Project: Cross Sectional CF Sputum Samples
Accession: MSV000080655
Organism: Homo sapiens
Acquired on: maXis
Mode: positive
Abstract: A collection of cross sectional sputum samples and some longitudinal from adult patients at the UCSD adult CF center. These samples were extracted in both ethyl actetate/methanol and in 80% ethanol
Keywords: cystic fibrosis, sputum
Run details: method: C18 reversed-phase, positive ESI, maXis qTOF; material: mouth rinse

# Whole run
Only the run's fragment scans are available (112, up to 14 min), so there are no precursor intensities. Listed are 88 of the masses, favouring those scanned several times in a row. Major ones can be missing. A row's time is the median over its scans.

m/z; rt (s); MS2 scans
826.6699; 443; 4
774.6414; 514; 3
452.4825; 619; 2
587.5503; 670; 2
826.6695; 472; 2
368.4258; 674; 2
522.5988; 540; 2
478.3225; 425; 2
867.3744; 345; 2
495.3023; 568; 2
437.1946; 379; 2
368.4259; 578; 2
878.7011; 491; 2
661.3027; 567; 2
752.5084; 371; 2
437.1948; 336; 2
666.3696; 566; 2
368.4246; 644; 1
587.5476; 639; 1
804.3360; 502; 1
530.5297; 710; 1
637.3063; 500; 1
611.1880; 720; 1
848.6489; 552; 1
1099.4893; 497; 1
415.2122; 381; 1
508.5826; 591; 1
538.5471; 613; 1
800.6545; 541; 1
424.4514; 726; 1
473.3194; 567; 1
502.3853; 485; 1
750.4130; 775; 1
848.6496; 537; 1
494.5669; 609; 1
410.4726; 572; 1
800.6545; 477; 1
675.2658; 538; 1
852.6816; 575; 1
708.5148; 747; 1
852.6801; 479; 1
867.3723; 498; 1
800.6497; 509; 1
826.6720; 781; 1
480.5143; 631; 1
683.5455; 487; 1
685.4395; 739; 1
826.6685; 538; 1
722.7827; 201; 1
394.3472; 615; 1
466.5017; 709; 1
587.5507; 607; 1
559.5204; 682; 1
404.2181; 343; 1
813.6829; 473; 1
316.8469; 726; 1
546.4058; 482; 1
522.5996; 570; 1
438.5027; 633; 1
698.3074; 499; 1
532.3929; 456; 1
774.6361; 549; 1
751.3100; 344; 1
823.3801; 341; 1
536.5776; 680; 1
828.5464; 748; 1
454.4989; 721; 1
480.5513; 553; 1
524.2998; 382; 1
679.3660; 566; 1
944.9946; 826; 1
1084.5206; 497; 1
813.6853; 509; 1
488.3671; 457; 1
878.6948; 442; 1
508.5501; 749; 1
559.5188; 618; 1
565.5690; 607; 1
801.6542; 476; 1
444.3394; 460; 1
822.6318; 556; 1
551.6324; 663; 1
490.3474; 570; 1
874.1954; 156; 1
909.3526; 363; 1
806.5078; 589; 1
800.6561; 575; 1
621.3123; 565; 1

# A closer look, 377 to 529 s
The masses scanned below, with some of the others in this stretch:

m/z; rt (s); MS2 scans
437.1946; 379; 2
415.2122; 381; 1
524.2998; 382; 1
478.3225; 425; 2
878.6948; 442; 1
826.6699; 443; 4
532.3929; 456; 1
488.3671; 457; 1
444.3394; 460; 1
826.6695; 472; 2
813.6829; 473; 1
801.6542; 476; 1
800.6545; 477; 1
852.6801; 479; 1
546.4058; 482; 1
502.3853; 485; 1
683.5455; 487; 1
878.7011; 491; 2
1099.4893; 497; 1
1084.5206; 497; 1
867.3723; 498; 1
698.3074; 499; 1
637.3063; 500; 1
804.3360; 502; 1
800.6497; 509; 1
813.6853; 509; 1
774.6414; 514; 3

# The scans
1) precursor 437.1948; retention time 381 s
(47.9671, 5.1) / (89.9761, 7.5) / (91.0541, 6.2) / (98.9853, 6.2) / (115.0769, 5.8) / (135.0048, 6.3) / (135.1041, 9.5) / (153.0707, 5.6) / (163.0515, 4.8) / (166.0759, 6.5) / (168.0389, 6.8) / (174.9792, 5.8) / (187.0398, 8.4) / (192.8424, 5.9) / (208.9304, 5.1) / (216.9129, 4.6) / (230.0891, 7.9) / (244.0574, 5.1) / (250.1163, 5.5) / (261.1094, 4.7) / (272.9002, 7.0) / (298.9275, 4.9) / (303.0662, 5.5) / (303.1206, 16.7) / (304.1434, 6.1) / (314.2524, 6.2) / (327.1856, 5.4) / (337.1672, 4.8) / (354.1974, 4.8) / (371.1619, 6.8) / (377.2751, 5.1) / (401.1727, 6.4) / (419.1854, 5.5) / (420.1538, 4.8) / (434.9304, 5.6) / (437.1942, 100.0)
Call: Losses from the precursor: H2O to 419.1854, 2 H2O to 401.1727. Small ions: 91.0541 C7H7+.

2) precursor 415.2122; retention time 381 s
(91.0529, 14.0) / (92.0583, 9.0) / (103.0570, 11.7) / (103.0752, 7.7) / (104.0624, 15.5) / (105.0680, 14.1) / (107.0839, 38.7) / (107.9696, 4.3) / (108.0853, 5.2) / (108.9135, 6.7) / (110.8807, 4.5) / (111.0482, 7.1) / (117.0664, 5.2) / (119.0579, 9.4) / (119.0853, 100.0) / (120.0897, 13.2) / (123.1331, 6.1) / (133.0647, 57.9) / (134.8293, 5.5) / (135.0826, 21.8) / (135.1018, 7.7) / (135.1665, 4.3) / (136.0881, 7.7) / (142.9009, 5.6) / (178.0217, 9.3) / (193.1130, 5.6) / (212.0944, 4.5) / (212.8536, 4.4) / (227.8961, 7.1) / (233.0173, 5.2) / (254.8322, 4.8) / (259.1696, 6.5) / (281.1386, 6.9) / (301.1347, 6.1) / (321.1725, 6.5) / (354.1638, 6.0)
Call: Tentative composition C24H31O6+. This scan alone may not settle the call. Confidence 0.70.
Peak formulas, by exact mass: 281.1386: C15H21O5+ | 259.1696: C17H23O2+ | 135.1018: C6H15O3+ | 133.0647: C9H9O+ | 119.0853: C9H11+ | 104.0624: C8H8+• | 103.0752: C5H11O2+

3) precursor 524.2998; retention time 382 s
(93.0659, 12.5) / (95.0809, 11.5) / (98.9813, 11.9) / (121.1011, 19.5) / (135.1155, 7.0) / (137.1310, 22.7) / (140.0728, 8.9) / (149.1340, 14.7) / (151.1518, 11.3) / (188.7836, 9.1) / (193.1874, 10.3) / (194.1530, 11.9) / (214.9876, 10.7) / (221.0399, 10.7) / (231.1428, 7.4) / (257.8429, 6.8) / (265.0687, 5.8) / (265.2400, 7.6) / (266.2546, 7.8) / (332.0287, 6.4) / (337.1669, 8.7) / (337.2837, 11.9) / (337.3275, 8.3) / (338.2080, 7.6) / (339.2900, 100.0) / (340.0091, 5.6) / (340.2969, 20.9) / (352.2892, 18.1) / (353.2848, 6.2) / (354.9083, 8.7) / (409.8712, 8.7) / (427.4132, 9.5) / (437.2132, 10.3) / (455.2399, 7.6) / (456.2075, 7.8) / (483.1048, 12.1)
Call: Probably LPS 18:1, C24H46NO9P, as [M+H]+. Confidence 0.75.
Peak formulas, by exact mass: 455.2399: C20H40O9P+ | 339.2900: C21H39O3+ | 338.2080: C15H33NO5P+ | 194.1530: C12H20NO+ | 121.1011: C9H13+

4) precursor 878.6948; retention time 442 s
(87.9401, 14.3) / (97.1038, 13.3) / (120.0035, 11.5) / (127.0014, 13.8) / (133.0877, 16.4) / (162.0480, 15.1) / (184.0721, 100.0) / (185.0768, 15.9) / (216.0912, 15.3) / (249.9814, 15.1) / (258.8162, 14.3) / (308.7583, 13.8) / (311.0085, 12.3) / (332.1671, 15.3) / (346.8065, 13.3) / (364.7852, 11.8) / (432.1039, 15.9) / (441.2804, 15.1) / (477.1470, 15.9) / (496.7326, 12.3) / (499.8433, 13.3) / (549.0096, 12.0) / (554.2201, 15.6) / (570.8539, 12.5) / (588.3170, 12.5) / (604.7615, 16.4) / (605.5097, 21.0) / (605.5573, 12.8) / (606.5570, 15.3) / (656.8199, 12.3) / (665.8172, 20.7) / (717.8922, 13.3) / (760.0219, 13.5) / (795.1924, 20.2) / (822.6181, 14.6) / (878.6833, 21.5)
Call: ether phosphatidylcholine; PC O-44:5; C52H96NO7P; [M+H]+.
Peak formulas, by exact mass: 441.2804: C31H37O2+ | 184.0721: C5H15NO4P+ | 127.0014: C5H3O4+

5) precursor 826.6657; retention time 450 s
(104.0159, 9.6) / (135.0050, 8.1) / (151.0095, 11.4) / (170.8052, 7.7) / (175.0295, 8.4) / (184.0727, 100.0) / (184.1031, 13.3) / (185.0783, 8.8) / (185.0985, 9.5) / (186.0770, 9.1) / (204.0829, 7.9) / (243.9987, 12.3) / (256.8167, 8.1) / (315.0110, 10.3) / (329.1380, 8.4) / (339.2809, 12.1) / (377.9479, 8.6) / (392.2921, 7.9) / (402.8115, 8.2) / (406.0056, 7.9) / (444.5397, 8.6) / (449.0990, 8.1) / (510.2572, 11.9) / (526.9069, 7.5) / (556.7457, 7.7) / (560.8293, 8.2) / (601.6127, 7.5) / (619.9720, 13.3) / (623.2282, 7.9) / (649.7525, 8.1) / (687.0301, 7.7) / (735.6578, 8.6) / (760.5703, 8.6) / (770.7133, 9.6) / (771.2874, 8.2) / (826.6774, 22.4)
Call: Level 3: PC O-40:3 | C48H92NO7P | [M+H]+.
Peak formulas, by exact mass: 826.6774: C48H93NO7P+ precursor | 186.0770: C8H12NO4+ | 184.0727: C5H15NO4P+

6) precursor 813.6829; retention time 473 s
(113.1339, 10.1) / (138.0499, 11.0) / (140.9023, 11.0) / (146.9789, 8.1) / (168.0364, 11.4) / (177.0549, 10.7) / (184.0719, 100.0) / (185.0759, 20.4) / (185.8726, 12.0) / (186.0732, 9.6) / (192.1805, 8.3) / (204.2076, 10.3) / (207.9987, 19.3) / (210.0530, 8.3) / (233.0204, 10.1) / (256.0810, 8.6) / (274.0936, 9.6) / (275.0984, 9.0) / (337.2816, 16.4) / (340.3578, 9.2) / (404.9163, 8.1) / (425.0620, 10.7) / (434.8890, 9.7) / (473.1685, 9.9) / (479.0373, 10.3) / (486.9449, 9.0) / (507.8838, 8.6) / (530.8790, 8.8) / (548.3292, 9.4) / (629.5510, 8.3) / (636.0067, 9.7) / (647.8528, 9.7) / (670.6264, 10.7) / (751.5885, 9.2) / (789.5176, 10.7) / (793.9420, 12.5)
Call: Tentative composition C47H94N2O6P+.

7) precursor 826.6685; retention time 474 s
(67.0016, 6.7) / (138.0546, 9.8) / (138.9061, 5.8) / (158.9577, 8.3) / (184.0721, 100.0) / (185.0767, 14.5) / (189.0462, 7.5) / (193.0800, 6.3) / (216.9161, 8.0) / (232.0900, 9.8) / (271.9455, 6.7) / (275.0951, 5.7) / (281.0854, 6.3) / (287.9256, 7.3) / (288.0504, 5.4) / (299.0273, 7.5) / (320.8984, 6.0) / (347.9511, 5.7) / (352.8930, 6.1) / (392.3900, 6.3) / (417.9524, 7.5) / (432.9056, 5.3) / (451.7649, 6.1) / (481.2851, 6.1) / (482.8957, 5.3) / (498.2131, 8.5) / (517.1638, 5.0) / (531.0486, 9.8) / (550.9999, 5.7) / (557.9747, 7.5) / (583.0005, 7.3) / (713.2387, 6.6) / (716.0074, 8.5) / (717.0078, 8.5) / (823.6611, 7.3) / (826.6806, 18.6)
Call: Lipid: PC O-40:3 (C48H92NO7P, [M+H]+). Sum composition; the individual chains are not resolved.
Peak formulas, by exact mass: 392.3900: C26H50NO+ | 184.0721: C5H15NO4P+ | 138.0546: C7H8NO2+

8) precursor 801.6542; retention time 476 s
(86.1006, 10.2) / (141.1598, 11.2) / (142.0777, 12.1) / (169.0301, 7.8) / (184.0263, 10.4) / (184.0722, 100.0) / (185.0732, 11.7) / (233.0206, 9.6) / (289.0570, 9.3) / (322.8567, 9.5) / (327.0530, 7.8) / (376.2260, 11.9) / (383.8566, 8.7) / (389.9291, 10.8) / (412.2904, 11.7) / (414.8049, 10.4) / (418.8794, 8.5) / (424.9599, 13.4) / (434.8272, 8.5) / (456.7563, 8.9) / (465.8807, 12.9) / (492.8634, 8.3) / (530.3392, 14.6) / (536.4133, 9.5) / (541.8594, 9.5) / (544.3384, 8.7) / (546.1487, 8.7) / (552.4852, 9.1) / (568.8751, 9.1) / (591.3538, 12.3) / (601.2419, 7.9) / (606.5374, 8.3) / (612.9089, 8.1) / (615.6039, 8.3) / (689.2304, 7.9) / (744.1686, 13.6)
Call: A weak lead: PC O-38:2, C46H90NO7P, [M+H]+. The selected precursor is its M+1 isotope peak. Confidence 0.60.

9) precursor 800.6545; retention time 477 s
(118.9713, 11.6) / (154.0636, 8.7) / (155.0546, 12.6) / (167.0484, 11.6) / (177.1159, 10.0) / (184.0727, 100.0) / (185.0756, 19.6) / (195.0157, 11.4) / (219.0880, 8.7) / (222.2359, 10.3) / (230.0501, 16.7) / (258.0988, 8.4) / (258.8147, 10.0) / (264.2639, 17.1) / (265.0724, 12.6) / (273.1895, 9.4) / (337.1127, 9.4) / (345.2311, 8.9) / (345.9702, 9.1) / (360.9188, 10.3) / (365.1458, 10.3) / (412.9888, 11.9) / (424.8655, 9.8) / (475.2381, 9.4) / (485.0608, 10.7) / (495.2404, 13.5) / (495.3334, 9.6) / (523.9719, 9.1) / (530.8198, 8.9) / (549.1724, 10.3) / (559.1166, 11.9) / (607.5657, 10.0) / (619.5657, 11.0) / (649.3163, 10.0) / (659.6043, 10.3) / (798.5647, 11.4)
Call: Level 3: PC O-38:2 | C46H90NO7P | [M+H]+.
Peak formulas, by exact mass: 619.5657: C40H75O4+ | 607.5657: C39H75O4+ | 184.0727: C5H15NO4P+ | 177.1159: C11H15NO+• | 167.0484: C12H7O+ | 154.0636: C4H13NO3P+

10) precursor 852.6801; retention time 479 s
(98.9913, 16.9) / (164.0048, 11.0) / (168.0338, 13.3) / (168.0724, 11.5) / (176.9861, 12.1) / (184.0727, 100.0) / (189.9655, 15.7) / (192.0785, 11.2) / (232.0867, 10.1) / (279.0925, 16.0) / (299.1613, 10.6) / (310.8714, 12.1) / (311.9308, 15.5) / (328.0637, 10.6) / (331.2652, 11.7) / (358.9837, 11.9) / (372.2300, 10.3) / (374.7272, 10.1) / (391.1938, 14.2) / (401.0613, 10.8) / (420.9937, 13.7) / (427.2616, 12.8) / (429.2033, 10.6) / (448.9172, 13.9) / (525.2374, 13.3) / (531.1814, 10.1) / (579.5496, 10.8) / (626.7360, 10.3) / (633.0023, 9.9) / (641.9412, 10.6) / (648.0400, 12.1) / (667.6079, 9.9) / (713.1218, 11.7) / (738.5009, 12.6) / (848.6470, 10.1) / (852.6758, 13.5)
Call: Lipid: PC O-42:4 (C50H94NO7P, [M+H]+).
Peak formulas, by exact mass: 852.6758: C50H95NO7P+ precursor | 579.5496: C41H71O+ | 331.2652: C22H35O2+ | 299.1613: C12H28O6P+ | 192.0785: C7H15NO3P+ | 189.9655: C5H3O6P+• | 184.0727: C5H15NO4P+

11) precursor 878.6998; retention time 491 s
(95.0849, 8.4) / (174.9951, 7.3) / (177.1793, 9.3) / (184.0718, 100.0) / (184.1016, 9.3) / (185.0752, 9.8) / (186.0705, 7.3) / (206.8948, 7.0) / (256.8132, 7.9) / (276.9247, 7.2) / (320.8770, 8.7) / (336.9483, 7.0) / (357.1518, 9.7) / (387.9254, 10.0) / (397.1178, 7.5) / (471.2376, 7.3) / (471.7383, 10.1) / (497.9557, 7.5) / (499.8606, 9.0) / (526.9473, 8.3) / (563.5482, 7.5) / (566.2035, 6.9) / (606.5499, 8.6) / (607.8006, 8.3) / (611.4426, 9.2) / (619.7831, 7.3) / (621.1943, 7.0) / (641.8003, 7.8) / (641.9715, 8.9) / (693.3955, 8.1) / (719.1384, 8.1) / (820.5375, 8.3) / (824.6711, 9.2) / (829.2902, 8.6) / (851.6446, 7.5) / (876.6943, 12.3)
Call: Lipid: PC O-44:5 (C52H96NO7P, [M+H]+).
Peak formulas, by exact mass: 824.6711: C52H91NO4P+ | 611.4426: C35H64O6P+ | 95.0849: C7H11+

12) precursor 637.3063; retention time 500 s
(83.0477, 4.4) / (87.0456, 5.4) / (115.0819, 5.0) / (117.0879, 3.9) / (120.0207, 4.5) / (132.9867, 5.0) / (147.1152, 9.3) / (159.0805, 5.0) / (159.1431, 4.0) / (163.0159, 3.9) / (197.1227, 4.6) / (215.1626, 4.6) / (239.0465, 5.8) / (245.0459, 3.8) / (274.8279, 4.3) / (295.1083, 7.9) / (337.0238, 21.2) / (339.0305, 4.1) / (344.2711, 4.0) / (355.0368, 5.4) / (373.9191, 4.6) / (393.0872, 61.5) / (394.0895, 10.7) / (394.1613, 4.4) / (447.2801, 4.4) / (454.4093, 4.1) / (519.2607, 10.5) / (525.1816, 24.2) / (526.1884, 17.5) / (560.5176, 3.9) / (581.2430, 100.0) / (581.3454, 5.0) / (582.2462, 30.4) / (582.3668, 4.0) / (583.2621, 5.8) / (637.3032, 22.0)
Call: Tentative composition C33H51O8P2+. Confidence 0.58.
Peak formulas, by exact mass: 637.3032: C33H51O8P2+ precursor | 583.2621: C29H45O8P2+ | 581.2430: C29H43O8P2+ | 526.1884: C25H36O8P2+• | 525.1816: C25H35O8P2+ | 393.0872: C15H23O8P2+ | 239.0465: C11H12O4P+ | 215.1626: C12H23O3+ | 159.0805: C11H11O+
Possible structures for C33H50O8P2 [M+H]+ (probability): 47% CC(C)(C)c1ccc(OP2(=O)OCC3(CO2)COP(=O)(Oc2ccc(C(C)(C)C)cc2C(C)(C)C)OC3)c(C(C)(C)C)c1 | 53% something else

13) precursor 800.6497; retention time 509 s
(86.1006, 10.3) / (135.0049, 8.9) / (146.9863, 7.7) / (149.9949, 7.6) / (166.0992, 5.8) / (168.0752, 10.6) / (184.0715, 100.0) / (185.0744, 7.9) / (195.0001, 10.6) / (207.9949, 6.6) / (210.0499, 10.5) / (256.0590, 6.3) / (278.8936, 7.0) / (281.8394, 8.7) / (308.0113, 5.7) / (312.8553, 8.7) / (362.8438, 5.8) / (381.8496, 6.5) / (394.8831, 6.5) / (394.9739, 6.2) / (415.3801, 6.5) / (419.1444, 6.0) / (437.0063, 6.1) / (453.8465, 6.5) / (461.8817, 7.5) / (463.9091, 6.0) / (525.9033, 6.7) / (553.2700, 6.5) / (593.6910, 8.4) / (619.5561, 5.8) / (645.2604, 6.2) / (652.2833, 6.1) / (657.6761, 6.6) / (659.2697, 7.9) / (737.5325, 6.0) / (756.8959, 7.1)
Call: Tentative composition C46H91NO7P+.

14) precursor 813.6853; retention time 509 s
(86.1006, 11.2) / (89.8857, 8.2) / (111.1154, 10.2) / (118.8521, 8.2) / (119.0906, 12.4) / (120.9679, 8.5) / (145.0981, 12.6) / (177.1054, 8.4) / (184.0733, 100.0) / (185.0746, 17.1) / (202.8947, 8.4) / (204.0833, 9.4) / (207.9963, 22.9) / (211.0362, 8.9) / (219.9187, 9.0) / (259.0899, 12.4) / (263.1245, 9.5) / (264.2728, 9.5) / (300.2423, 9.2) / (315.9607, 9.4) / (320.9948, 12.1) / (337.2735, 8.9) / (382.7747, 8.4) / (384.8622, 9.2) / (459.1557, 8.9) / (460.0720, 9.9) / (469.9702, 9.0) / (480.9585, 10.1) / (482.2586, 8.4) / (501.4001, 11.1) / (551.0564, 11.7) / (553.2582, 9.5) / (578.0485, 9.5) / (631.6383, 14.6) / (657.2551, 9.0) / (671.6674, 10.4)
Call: sphingomyelin; SM 42:2;O2; C47H93N2O6P; [M+H]+.
Peak formulas, by exact mass: 631.6383: C43H83O2+ | 337.2735: C21H37O3+ | 184.0733: C5H15NO4P+ | 145.0981: C6H13N2O2+ | 120.9679: C2H2O4P+

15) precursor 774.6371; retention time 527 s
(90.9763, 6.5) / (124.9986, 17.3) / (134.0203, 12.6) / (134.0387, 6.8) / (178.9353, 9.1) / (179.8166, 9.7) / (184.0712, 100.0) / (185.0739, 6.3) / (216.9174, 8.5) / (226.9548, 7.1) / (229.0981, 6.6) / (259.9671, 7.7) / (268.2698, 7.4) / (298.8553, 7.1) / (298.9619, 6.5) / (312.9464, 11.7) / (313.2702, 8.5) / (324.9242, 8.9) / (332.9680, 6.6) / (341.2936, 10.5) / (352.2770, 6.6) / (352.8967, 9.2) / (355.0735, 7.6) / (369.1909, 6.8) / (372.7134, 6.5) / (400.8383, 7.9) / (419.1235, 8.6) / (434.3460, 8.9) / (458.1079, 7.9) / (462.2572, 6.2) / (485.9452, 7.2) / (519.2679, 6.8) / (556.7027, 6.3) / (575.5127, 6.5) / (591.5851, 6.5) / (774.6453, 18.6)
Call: Tentative composition C44H89NO7P+. This scan alone may not settle the call.

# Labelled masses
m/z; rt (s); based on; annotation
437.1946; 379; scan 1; unknown
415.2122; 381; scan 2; tentatively C24H31O6+
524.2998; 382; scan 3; likely LPS 18:1, C24H46NO9P [M+H]+
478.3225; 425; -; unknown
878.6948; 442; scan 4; PC O-44:5, C52H96NO7P [M+H]+
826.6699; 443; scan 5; PC O-40:3, C48H92NO7P [M+H]+
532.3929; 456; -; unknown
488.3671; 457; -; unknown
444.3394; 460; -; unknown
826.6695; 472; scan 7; PC O-40:3, C48H92NO7P [M+H]+
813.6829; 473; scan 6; tentatively C47H94N2O6P+
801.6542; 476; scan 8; perhaps an isotope peak of C46H91NO7P+
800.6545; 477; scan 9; PC O-38:2, C46H90NO7P [M+H]+
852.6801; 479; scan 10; PC O-42:4, C50H94NO7P [M+H]+
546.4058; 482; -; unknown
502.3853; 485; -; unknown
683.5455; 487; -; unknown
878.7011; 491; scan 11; PC O-44:5, C52H96NO7P [M+H]+
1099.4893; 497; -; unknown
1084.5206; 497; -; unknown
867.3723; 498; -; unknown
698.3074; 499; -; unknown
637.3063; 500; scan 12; tentatively C33H51O8P2+
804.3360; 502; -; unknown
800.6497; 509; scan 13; tentatively C46H91NO7P+
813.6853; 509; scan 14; SM 42:2;O2, C47H93N2O6P [M+H]+
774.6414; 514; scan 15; tentatively C44H89NO7P+